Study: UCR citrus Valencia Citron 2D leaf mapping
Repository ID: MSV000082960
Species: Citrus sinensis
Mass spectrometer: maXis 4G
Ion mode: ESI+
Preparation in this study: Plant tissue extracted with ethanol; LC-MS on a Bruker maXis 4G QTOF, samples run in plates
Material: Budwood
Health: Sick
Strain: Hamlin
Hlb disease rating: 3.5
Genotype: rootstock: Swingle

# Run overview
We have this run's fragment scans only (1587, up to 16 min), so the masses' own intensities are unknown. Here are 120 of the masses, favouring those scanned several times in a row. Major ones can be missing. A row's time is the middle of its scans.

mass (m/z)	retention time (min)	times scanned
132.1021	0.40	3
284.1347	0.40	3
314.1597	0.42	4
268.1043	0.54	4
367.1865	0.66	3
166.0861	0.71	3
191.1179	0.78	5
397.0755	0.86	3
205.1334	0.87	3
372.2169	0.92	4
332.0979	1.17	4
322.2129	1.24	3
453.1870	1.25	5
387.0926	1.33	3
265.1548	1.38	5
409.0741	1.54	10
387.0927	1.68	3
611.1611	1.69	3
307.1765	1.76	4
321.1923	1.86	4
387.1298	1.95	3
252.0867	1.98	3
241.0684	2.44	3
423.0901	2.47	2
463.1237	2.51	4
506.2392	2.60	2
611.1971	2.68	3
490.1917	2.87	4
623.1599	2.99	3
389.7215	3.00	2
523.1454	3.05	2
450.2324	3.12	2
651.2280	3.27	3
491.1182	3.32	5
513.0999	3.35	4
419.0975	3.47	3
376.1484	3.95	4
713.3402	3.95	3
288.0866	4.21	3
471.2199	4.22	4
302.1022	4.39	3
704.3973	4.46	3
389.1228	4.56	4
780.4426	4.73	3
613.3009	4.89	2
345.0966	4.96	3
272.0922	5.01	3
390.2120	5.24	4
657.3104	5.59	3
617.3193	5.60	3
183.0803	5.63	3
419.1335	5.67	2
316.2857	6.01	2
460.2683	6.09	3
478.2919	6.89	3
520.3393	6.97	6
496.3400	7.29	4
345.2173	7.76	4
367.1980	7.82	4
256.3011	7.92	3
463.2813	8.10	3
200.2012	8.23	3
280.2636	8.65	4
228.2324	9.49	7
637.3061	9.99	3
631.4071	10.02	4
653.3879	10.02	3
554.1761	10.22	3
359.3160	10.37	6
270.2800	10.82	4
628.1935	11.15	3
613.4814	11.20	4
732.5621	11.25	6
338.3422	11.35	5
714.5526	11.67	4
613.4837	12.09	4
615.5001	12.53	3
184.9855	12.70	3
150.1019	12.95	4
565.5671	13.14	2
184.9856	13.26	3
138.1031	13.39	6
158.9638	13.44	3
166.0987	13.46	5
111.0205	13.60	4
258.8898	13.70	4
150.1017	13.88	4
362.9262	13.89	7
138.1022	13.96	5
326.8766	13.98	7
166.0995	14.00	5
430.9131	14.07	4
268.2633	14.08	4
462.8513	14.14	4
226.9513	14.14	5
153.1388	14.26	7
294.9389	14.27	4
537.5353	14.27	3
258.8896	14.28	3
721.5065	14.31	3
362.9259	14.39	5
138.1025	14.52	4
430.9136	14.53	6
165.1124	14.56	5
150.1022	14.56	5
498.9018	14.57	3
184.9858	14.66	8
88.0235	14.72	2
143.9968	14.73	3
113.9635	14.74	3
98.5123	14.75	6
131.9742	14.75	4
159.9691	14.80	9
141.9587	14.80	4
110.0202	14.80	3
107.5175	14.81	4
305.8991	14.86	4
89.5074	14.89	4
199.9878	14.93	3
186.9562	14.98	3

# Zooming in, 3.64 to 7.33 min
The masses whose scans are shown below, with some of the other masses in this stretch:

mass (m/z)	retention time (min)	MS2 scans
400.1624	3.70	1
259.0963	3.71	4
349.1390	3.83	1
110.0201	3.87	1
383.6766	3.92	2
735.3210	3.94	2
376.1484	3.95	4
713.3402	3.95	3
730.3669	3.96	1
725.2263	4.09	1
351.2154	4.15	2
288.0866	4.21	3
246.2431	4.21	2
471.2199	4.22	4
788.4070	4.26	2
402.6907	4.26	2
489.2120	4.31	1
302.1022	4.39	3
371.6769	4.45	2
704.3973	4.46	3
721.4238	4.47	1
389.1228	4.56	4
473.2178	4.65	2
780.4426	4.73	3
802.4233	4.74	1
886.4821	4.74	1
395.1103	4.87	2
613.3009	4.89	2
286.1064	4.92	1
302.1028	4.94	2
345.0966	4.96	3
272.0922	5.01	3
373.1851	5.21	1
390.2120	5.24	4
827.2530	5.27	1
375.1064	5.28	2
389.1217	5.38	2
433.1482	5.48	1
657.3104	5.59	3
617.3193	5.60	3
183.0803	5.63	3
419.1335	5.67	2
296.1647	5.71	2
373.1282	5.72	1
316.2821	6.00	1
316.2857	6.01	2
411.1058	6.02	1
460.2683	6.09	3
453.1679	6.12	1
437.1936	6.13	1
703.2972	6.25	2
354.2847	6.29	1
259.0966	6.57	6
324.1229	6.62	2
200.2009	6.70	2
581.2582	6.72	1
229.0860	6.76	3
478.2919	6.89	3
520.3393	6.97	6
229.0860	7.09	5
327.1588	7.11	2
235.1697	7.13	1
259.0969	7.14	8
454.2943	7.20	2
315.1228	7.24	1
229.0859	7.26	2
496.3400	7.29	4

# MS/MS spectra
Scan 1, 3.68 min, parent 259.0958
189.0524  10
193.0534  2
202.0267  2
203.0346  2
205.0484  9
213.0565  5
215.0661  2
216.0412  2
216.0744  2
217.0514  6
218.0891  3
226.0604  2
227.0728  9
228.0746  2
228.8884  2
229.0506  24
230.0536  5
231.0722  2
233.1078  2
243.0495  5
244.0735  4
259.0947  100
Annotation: The ion is C15H15O4+. A better scan would help confirm this.

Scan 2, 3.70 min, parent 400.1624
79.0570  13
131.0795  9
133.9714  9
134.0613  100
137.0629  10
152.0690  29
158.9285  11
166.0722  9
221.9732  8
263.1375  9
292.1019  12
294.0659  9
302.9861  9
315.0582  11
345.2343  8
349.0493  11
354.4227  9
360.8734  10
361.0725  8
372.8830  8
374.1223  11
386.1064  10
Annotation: Tentative composition C18H26NO9+. A better scan would help confirm this. Estimated probability 0.83.

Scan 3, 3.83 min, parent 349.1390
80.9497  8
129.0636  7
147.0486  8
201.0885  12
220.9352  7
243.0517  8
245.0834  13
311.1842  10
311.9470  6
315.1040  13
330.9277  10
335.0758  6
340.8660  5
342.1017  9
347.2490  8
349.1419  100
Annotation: Tentative composition C20H22NaO4+. Another ion of the same compound would help confirm this.

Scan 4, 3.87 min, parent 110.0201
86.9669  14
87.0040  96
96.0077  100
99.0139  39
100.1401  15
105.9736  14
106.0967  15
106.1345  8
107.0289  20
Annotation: Reads as inorganic or metal-containing ion. A better scan would help confirm this. Estimated probability 0.80.

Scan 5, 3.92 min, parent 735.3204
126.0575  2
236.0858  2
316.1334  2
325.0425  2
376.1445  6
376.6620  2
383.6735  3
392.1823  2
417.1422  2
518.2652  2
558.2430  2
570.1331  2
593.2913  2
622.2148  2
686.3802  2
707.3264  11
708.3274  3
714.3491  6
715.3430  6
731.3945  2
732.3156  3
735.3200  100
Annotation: Precursor loses CO to 707.3264. [M+Na]+ of C37H44N8O7; a weak lead is Citrusin II, CC1NC(=O)C2CCCN2C(=O)CNC(=O)CNC(=O)C(Cc2c[nH]c3ccccc23)NC(=O)C(Cc2ccccc2)NC(=O)C2CCCN2C1=O or something close to it. A better scan would help confirm this. Estimated probability 0.51.

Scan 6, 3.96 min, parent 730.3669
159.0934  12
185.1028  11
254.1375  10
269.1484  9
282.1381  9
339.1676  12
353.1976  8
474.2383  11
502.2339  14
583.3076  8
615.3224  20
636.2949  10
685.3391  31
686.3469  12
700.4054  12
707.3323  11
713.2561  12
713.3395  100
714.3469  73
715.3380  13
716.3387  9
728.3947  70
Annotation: Comes out with scan 5, and the two masses fit one molecule, C37H44N8O7, as [M+Na]+ there and [M+NH4]+ here. That would make the ion C37H48N9O7+.

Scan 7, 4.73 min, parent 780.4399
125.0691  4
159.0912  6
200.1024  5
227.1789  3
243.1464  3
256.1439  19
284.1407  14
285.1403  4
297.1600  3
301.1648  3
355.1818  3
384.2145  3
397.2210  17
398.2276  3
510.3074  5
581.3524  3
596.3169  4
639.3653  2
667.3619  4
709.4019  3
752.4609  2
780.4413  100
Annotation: Assigned product ions: 709.4019 C36H53N8O7+, 667.3619 C38H47N6O5+, 256.1439 C15H18N3O+, 227.1789 C17H23+, 200.1024 C8H14N3O3+, 159.0912 C10H11N2+. C39H58N9O8+; most likely C39H57N9O8 as [M+H]+. No structure assigned. Estimated probability 0.94.

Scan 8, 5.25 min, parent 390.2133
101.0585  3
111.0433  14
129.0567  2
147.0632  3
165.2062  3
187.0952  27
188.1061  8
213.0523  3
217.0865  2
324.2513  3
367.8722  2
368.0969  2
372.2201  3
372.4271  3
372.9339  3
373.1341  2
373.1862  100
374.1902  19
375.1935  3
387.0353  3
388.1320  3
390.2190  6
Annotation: Assigned ions: 373.1862 C18H29O8+, 187.0952 C9H15O4+. C18H32NO8+; most likely C18H28O8 as [M+NH4]+. No structure assigned. Estimated probability 0.94.
Chance of each structure for C18H28O8 [M+NH4]+: O=C1CCCCC(=O)OCCCOC(=O)CCCCC(=O)OCCCO1 (in silico): 9% | CC1COC(=O)CCCCC(=O)OC(C)COC(=O)CCCCC(=O)O1 (in silico): 5% | CC1COC(=O)CCCCC(=O)OCC(C)OC(=O)CCCCC(=O)O1 (in silico): 3% | other: 83%

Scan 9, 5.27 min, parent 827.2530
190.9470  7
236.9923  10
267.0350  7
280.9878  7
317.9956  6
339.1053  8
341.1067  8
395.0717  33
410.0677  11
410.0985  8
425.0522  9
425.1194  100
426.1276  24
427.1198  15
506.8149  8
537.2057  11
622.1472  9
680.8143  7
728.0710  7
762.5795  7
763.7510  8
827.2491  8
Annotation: [2M+Na]+ of C21H22O8; a weak lead is Nobiletin, COc1ccc(-c2cc(=O)c3c(OC)c(OC)c(OC)c(OC)c3o2)cc1OC or something close to it. Another ion of the same compound would help confirm this. Estimated probability 0.51.

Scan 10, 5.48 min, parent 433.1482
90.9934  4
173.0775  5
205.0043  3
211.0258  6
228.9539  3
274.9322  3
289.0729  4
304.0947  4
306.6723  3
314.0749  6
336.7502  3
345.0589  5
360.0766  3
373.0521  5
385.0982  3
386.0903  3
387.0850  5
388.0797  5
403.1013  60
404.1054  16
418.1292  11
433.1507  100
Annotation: Peaks explained: 403.1013 C20H19O9+, 345.0589 C17H13O8+, 289.0729 C15H13O6+. C22H25O9+; most likely C22H24O9 as [M+H]+. No structure assigned. Estimated probability 0.90. Class: Flavonoids.
Chance of each structure for C22H24O9 [M+H]+: Agecorynin C, COc1cc(OC)c(-c2cc(=O)c3c(OC)c(OC)c(OC)c(OC)c3o2)cc1OC: 8% | COc1c(O)ccc2c(C3OC(CO)C(O)C(O)C3O)c3cc(C)cc(O)c3c(O)c12: 3% | other: 89%

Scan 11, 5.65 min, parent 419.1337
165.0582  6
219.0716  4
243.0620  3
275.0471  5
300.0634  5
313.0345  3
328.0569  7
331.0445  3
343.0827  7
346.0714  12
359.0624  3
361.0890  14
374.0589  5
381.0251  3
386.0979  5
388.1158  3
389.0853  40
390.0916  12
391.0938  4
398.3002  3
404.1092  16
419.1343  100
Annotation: Peaks explained: 389.0853 C19H17O9+, 361.0890 C18H17O8+, 343.0827 C18H15O7+, 331.0445 C16H11O8+. C21H22O9, [M+H]+: 5-Hydroxy-3,6,7,8,3',4'-hexamethoxyflavone or an isomer (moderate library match). COc1ccc(-c2oc3c(OC)c(OC)c(OC)c(O)c3c(=O)c2OC)cc1OC

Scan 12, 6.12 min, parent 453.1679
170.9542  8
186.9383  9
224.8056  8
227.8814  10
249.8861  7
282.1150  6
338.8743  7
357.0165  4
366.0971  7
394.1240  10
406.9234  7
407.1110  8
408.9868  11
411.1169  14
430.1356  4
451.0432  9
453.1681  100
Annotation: Tentative composition C24H30KO6+. Another ion of the same compound would help confirm this.

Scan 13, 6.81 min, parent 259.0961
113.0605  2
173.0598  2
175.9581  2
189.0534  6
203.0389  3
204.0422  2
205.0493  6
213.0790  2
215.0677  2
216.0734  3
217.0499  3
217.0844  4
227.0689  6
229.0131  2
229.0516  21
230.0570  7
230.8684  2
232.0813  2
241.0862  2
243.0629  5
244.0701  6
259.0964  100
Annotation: Precursor loses CH4O to 227.0689, C2H2O to 217.0844, C3H6 to 217.0499. Peaks explained: 227.0689 C14H11O3+, 205.0493 C11H9O4+, 189.0534 C11H9O3+. C15H15O4+; most likely C15H14O4 as [M+H]+. No structure assigned.

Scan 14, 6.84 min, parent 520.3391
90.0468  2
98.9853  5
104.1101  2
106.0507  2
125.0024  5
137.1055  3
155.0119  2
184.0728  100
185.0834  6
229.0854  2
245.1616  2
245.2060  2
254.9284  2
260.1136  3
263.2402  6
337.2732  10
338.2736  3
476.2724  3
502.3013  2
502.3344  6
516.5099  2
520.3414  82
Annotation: Peaks explained: 337.2732 C21H37O3+, 184.0728 C5H15NO4P+, 98.9853 H4O4P+. Tentatively the lipid LPC 18:2 (C26H50NO7P, [M+H]+). Estimated probability 0.73.

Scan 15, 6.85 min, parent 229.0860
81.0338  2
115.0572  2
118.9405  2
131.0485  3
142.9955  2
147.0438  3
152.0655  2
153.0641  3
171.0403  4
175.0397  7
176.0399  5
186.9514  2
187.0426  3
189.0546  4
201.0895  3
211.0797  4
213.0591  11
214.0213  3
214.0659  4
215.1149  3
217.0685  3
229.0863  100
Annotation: Precursor loses CO to 201.0895. The ion is C14H13O3+.

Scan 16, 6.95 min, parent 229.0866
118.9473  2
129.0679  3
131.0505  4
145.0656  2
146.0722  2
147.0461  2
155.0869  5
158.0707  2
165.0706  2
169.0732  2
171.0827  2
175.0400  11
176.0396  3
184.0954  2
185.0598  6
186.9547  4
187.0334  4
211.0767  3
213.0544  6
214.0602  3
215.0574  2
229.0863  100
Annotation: Precursor loses H2O to 211.0767, CH2O2 + H2O to 165.0706, C2H2O3 to 155.0869. Fragments: 213.0544 C13H9O3+, 175.0400 C10H7O3+. The ion is C14H13O3+.

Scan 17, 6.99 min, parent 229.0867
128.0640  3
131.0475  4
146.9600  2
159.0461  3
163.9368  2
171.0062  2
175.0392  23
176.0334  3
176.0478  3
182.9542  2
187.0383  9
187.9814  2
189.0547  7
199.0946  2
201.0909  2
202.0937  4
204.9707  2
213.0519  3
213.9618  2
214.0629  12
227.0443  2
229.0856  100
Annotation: Precursor loses C3H6 to 187.0383. Peaks explained: 189.0547 C11H9O3+, 187.0383 C11H7O3+, 175.0392 C10H7O3+. C14H13O3+; most likely C14H12O3 as [M+H]+. No structure assigned. Estimated probability 0.76.
Chance of each structure: Seselin, CC1(C)C=Cc2c(ccc3ccc(=O)oc23)O1 as [M+H]+: 5% | Marmesin, CC(C)(O)C1Cc2cc3ccc(=O)oc3cc2O1 as [M+H-H2O]+: 4% | 2-prop-1-en-2-yl-2,3-dihydrofuro[2,3-g]chromen-6-one, C=C(C)C1Cc2cc3oc(=O)ccc3cc2O1 as [M+H]+: 4% | other: 87%

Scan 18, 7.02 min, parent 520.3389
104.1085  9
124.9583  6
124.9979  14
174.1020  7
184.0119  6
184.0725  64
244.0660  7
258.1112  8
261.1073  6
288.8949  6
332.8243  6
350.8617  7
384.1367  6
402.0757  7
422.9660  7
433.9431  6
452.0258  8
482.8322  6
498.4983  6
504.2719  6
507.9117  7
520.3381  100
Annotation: Peaks explained: 261.1073 C8H22O7P+, 184.0725 C5H15NO4P+. Tentatively the lipid LPC 18:2 (C26H50NO7P, [M+H]+). Estimated probability 0.58.

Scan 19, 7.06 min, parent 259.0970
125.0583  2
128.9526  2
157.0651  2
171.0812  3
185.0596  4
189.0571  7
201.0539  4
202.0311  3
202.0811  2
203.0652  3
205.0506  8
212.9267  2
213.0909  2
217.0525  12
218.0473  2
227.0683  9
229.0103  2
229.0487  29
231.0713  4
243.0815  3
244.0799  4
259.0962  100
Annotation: Assigned product ions: 229.0487 C13H9O4+, 227.0683 C14H11O3+, 205.0506 C11H9O4+. C15H15O4+; most likely C15H14O4 as [M+H]+. No structure assigned. Estimated probability 0.75.

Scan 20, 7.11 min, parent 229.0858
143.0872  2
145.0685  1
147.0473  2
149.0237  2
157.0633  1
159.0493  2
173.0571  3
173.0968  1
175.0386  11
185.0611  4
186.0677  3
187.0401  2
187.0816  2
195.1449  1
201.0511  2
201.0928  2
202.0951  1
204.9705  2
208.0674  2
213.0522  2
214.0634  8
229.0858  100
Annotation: Precursor loses C3H6 to 187.0401. Fragment formulas: 187.0401 C11H7O3+, 185.0611 C12H9O2+, 175.0386 C10H7O3+. The ion is C14H13O3+.

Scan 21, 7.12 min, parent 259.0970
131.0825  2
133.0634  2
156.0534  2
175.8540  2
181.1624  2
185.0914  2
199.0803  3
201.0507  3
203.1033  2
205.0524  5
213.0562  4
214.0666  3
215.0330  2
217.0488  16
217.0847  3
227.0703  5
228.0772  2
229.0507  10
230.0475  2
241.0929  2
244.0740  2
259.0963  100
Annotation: Precursor loses CH4O to 227.0703, C2H2O to 217.0847, C3H6 to 217.0488, C2H6O to 213.0562. Peaks explained: 229.0507 C13H9O4+, 227.0703 C14H11O3+, 217.0488 C12H9O4+. C15H15O4+; most likely C15H14O4 as [M+H]+. No structure assigned. Estimated probability 0.75.

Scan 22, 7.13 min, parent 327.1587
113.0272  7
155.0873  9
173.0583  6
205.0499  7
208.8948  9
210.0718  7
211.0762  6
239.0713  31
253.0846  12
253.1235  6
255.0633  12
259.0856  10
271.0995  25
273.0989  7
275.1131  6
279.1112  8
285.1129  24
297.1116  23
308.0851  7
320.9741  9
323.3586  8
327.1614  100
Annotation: Precursor loses C3H6 to 285.1129. Assigned ions: 297.1116 C18H17O4+, 285.1129 C17H17O4+, 255.0633 C15H11O4+, 239.0713 C15H11O3+. Tentative composition C20H23O4+.

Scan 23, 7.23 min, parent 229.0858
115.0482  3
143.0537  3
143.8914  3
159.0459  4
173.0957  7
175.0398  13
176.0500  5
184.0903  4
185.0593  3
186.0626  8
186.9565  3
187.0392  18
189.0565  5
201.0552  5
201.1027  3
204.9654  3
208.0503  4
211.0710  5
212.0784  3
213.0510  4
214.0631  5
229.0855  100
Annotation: Precursor loses C2H4 to 201.0552, C3H6 to 187.0392. Fragments: 201.0552 C12H9O3+, 187.0392 C11H7O3+, 185.0593 C12H9O2+, 175.0398 C10H7O3+, 173.0957 C12H13O+. C14H13O3+; most likely C14H12O3 as [M+H]+. No structure assigned.

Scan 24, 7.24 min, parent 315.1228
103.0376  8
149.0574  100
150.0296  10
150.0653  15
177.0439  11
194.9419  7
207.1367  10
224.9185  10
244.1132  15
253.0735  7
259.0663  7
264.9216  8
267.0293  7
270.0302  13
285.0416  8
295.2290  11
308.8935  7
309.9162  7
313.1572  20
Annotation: Tentative composition C18H19O5+. A better scan would help confirm this. Some main peaks are unassigned, so the spectrum may be mixed.

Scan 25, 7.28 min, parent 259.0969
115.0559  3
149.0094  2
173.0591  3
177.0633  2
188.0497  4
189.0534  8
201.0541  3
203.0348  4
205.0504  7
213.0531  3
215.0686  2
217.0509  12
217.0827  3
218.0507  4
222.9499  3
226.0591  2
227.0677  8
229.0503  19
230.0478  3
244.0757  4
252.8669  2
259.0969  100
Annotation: Precursor loses C3H6 to 217.0509, C4H8 to 203.0348. Fragments: 229.0503 C13H9O4+, 217.0509 C12H9O4+, 213.0531 C13H9O3+, 205.0504 C11H9O4+, 203.0348 C11H7O4+, 189.0534 C11H9O3+. C15H15O4+; most likely C15H14O4 as [M+H]+. No structure assigned. Estimated probability 0.84.
Chance of each structure for C15H14O4 [M+H]+: Xanthoxyletin, COc1c2c(cc3oc(=O)ccc13)OC(C)(C)C=C2: 24% | 5-Methoxyseselin, COc1cc2c(c3oc(=O)ccc13)C=CC(C)(C)O2: 7% | other: 69%

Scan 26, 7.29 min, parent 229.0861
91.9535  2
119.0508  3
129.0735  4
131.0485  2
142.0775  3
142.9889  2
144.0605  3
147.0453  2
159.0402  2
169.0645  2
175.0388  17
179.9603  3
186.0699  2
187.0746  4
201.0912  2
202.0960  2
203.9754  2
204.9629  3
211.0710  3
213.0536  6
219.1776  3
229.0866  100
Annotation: Precursor loses CO to 201.0912, C2H2O to 187.0746, C2H4O2 to 169.0645. Assigned ions: 213.0536 C13H9O3+, 187.0746 C12H11O2+, 175.0388 C10H7O3+. The ion is C14H13O3+.

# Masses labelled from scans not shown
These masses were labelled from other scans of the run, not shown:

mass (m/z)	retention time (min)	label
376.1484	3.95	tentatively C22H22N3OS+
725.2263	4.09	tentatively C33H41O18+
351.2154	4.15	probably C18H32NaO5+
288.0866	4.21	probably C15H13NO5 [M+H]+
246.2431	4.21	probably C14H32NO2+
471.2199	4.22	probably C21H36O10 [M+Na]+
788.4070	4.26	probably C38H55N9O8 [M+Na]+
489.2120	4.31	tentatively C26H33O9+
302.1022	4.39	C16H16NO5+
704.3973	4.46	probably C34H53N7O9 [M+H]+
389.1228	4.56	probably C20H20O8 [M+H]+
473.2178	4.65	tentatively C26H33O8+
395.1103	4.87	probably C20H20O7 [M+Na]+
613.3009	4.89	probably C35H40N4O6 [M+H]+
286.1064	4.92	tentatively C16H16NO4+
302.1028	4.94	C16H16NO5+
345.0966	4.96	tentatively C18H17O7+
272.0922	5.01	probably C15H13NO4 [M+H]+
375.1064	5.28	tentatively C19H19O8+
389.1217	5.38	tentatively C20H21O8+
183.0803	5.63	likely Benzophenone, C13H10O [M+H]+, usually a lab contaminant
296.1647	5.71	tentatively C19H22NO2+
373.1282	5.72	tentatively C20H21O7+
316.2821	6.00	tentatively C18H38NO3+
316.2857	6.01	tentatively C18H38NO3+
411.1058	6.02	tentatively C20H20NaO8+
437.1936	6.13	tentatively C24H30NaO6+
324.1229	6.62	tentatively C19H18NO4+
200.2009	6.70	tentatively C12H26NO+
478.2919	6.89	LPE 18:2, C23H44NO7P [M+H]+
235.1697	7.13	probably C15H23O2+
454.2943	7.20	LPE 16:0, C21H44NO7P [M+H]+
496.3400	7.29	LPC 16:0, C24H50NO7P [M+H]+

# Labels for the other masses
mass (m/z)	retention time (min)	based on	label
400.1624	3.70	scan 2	tentatively C18H26NO9+
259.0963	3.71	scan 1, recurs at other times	probably C15H15O4+ (perhaps background, or a peak's tail)
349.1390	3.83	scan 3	tentatively C20H22NaO4+
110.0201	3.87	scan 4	probably an inorganic or metal-containing ion
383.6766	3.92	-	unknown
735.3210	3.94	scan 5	tentatively Citrusin II or an isomer, C37H44N8O7 [M+Na]+
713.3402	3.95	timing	probably [M+H]+ of the molecule that gives 735.3210 (tentatively Citrusin II or an isomer)
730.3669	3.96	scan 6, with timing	probably [M+NH4]+ of the molecule that gives 735.3210 (tentatively Citrusin II or an isomer)
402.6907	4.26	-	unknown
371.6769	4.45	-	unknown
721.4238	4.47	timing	probably [M+NH4]+ of the molecule that gives 704.3973 (C34H53N7O9)
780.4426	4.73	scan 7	probably C39H57N9O8 [M+H]+
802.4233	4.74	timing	probably [M+Na]+ of the molecule that gives 780.4426 (C39H57N9O8)
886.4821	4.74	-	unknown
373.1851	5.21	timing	probably [M+H]+ of the molecule that gives 390.2120 (C18H28O8)
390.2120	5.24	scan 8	probably C18H28O8 [M+NH4]+
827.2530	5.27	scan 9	tentatively Nobiletin or an isomer, C21H22O8 [2M+Na]+
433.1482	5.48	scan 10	probably C22H24O9 [M+H]+
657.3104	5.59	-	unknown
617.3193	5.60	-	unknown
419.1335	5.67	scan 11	tentatively 5-Hydroxy-3,6,7,8,3',4'-hexamethoxyflavone or an isomer, C21H22O9 [M+H]+
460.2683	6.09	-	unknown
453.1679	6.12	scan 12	tentatively C24H30KO6+
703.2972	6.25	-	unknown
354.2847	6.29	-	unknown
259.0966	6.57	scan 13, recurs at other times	probably C15H14O4 [M+H]+ (perhaps background, or a peak's tail)
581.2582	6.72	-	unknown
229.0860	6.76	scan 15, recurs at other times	probably C14H13O3+ (perhaps background, or a peak's tail)
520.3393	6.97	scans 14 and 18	tentatively LPC 18:2, C26H50NO7P [M+H]+
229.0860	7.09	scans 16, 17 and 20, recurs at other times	probably C14H12O3 [M+H]+ (perhaps background, or a peak's tail)
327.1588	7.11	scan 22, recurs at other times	tentatively C20H23O4+ (perhaps background, or a peak's tail)
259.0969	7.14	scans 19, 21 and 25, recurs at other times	probably C15H14O4 [M+H]+ (perhaps background, or a peak's tail)
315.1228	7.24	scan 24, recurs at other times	tentatively C18H19O5+ (the spectrum may be mixed) (perhaps background, or a peak's tail)
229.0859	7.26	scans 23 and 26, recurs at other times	probably C14H12O3 [M+H]+ (perhaps background, or a peak's tail)

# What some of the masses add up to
- At 3.94 min, 3 masses probably come from one molecule, tentatively Citrusin II or an isomer (C37H44N8O7): 735.3210 [M+Na]+, 713.3402 [M+H]+ and 730.3669 [M+NH4]+.
- At 4.46 min, 2 masses probably come from one molecule, C34H53N7O9: 704.3973 [M+H]+ and 721.4238 [M+NH4]+.
- At 4.73 min, 2 masses probably come from one molecule, C39H57N9O8: 780.4426 [M+H]+ and 802.4233 [M+Na]+.
- At 5.24 min, 2 masses probably come from one molecule, C18H28O8: 390.2120 [M+NH4]+ and 373.1851 [M+H]+.